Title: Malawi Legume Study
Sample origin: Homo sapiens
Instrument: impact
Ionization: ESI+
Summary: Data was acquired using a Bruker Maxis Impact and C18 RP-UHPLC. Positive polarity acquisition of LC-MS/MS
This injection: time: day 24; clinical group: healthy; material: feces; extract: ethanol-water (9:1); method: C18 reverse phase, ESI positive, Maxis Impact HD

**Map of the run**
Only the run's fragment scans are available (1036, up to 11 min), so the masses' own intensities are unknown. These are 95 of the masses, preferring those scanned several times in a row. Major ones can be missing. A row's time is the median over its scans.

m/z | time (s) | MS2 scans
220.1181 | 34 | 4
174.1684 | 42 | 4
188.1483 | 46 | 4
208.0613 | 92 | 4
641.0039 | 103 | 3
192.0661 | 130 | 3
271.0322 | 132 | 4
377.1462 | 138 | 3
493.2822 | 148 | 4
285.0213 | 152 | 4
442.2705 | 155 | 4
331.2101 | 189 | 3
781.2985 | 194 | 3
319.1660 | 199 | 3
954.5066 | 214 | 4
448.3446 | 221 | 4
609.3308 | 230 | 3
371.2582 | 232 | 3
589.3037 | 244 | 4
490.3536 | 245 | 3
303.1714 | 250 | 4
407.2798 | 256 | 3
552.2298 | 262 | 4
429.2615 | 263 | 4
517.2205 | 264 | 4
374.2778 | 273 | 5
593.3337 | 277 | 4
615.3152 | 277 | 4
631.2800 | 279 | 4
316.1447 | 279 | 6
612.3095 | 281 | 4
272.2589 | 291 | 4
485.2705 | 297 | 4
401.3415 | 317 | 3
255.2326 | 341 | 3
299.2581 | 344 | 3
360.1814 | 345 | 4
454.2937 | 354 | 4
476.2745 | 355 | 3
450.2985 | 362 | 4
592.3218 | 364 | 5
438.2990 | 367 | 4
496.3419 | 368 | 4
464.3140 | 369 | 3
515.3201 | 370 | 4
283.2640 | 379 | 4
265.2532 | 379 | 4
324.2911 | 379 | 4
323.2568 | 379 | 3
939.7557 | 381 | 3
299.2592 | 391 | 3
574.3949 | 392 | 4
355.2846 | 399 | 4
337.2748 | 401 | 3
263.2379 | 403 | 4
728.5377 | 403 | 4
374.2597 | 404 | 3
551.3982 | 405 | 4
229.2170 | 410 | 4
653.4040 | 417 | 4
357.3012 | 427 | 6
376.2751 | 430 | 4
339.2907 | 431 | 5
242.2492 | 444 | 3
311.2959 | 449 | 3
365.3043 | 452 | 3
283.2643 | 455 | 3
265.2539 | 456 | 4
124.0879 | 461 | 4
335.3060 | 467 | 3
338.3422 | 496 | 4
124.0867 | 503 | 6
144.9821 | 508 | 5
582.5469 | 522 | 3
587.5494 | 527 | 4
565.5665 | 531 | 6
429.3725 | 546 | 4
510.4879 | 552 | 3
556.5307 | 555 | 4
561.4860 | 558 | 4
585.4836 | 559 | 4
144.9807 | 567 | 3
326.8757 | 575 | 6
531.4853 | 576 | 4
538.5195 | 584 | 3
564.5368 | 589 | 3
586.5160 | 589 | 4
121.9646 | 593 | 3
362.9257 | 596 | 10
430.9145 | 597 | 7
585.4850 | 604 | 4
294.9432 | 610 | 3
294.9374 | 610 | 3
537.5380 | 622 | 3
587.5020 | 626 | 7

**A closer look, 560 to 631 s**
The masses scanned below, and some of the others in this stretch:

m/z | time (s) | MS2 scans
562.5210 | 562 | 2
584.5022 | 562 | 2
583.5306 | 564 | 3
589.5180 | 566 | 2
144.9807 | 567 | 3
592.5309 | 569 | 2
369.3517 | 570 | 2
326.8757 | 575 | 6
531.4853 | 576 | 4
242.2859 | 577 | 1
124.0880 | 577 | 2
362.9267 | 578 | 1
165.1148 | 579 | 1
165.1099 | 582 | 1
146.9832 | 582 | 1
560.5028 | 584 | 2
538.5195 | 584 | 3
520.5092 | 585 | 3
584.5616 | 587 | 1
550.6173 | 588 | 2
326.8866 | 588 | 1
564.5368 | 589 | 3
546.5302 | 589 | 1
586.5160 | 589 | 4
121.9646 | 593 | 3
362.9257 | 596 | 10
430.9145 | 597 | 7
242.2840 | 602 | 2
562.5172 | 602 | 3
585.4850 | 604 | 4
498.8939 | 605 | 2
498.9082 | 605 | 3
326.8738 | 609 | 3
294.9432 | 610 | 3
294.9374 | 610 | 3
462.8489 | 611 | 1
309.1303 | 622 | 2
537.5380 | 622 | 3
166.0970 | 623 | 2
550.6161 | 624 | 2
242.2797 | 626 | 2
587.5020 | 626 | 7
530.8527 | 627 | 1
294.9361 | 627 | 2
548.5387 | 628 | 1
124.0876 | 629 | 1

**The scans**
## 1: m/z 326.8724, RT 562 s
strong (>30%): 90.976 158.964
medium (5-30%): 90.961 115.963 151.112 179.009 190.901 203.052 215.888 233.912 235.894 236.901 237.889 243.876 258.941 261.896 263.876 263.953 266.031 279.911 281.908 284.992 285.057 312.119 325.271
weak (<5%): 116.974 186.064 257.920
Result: Likely inorganic or metal-containing ion. This scan alone may not settle the call. Confidence 0.77.

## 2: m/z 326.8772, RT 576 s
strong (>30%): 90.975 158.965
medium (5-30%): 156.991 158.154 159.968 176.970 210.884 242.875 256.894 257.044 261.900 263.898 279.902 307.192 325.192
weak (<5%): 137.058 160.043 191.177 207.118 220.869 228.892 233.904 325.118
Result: Likely inorganic or metal-containing ion. Confidence 0.80.

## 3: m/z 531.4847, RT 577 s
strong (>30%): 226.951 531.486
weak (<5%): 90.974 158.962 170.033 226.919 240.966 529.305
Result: Composition C32H64N2NaO2+; not identified further. Another ion of the same compound would help confirm this.

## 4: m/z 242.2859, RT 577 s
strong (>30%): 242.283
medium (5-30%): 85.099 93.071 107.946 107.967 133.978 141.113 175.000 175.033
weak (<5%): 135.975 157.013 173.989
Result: Best ion formula, uncertain: C16H36N+. This scan alone may not settle the call.

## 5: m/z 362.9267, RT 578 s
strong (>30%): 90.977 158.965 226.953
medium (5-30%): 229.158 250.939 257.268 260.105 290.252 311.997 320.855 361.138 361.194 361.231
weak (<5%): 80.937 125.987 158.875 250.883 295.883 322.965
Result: Likely salt cluster ion. Confidence 0.80.

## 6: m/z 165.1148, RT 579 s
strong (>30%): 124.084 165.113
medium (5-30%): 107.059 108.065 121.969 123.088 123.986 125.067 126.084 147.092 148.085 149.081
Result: Composition C8H13N4+; not identified further. This scan alone may not settle the call.

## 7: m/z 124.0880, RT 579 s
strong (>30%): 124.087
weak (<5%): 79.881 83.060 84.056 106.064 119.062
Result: Composition C6H10N3+; not identified further. This scan alone may not settle the call. Confidence 0.93.
Annotated peaks:
  83.060 = C4H7N2+ (loss of C2H3N)
  84.056 = C3H6N3+ (loss of C3H4)
  124.087 = C6H10N3+ precursor

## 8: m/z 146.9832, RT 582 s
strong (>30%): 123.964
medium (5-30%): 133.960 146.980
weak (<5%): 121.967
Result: Likely inorganic or metal-containing ion. Confidence 0.80.

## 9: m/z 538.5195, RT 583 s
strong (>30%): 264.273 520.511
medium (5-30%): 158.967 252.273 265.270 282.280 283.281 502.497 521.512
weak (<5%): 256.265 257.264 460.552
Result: Composition C34H68NO3+; not identified further. This scan alone may not settle the call.

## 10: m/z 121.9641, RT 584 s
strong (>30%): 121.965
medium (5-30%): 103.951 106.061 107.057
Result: Likely inorganic or metal-containing ion. This scan alone may not settle the call. Confidence 0.75.

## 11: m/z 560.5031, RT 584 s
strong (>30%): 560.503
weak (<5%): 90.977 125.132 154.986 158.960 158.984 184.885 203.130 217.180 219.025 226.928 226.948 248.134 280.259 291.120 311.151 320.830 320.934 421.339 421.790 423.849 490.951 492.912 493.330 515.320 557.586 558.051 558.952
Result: Best ion formula, uncertain: C36H66NO3+. This scan alone may not settle the call.

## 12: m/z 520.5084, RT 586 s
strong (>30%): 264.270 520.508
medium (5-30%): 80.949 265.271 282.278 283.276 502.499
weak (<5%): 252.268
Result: Composition C34H66NO2+; not identified further. Confidence 0.98. Class: Sphingolipids. This scan alone may not settle the call.
Annotated peaks:
  252.268 = C17H34N+
  264.270 = C18H34N+
  282.278 = C18H36NO+
  502.499 = C34H64NO+ (loss of H2O)
  520.508 = C34H66NO2+ precursor

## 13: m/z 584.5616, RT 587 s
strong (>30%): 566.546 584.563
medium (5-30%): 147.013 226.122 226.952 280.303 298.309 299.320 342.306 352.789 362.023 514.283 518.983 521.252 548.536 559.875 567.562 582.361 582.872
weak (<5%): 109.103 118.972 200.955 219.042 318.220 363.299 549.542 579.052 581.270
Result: Best ion formula, uncertain: C36H74NO4+.

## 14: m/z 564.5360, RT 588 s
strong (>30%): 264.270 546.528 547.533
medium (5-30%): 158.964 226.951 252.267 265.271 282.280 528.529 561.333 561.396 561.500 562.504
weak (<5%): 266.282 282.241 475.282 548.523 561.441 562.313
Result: Level 3: Cer 18:1;O2/18:1 | C36H69NO3 | [M+H]+.
Annotated peaks:
  252.267 = C17H34N+
  264.270 = C18H34N+
  282.241 = C17H32NO2+
  282.280 = C18H36NO+
  546.528 = C36H68NO2+ (loss of H2O)

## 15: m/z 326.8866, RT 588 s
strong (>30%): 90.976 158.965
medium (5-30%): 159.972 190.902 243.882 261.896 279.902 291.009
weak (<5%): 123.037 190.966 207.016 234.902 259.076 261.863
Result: Likely inorganic or metal-containing ion. Confidence 0.80.

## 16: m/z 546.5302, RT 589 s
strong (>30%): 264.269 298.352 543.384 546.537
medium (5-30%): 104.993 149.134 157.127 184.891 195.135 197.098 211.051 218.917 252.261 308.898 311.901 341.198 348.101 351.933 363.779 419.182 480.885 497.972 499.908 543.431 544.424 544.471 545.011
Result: Composition C36H68NO2+; not identified further. This scan alone may not settle the call. Some main peaks are unassigned, so the spectrum may be mixed.

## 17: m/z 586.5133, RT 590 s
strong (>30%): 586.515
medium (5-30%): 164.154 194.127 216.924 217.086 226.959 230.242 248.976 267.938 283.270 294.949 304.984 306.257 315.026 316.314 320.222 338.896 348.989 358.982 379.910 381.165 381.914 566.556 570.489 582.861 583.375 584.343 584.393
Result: Elutes with scan 14, and together they fit one molecule, C36H69NO3, as [M+H]+ there and [M+Na]+ here. So this ion is probably C36H69NNaO3+.

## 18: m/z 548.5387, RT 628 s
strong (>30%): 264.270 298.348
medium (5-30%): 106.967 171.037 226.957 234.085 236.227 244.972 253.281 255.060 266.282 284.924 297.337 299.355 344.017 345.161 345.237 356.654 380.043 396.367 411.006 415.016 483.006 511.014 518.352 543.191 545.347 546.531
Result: Cer 18:1;O2/18:0, C36H71NO3, [M+H-H2O]+; ceramide by its class-specific fragments. Double-bond positions are not determined.
Annotated peaks:
  264.270 = C18H34N+
  298.348 = C20H44N+

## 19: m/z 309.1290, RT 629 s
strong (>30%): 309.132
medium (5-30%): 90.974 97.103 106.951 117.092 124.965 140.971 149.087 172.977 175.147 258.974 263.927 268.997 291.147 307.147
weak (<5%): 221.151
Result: Fragments with one fitting formula: 117.092 C6H13O2+, 97.103 C7H13+. No confident formula. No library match.

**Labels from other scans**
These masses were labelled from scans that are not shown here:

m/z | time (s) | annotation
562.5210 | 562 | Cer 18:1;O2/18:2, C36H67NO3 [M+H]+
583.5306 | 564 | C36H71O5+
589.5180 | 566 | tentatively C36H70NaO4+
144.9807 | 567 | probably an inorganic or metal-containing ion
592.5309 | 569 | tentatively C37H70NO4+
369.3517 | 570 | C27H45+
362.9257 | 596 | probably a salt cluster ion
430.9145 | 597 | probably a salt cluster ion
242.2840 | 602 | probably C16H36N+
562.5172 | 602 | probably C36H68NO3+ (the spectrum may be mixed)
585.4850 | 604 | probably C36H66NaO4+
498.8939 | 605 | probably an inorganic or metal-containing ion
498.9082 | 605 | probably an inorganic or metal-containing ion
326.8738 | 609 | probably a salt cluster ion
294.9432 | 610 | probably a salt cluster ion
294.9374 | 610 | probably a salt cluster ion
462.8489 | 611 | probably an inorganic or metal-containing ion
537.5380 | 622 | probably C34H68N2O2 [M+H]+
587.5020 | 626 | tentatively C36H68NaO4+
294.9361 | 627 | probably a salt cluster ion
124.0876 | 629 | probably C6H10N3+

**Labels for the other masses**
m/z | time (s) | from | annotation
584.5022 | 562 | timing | probably [M+Na]+ of the molecule that gives 562.5210 (Cer 18:1;O2/18:2)
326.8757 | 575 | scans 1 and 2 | probably an inorganic or metal-containing ion
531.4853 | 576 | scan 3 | probably C32H64N2NaO2+
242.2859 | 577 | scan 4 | tentatively C16H36N+
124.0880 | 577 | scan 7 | probably C6H10N3+
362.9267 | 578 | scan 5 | probably a salt cluster ion
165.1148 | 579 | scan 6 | probably C8H13N4+
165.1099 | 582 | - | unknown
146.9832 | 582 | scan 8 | probably an inorganic or metal-containing ion
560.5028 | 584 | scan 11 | tentatively C36H66NO3+
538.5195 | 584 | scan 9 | probably C34H68NO3+
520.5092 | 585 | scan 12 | probably C34H66NO2+
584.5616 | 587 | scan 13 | tentatively C36H74NO4+
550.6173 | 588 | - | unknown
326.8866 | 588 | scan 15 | probably an inorganic or metal-containing ion
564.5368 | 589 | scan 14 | Cer 18:1;O2/18:1, C36H69NO3 [M+H]+
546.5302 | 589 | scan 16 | probably C36H68NO2+ (the spectrum may be mixed)
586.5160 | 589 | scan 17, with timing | probably [M+Na]+ of the molecule that gives 564.5368 (Cer 18:1;O2/18:1)
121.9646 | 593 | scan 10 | probably an inorganic or metal-containing ion
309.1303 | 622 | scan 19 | unknown
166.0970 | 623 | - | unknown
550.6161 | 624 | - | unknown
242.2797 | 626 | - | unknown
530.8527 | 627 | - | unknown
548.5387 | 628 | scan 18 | Cer 18:1;O2/18:0, C36H71NO3 [M+H-H2O]+

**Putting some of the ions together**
- At 562 s, 2 masses probably come from one molecule, Cer 18:1;O2/18:2 (C36H67NO3): 562.5210 [M+H]+ and 584.5022 [M+Na]+.
- At 589 s, 2 masses probably come from one molecule, Cer 18:1;O2/18:1 (C36H69NO3): 564.5368 [M+H]+ and 586.5160 [M+Na]+.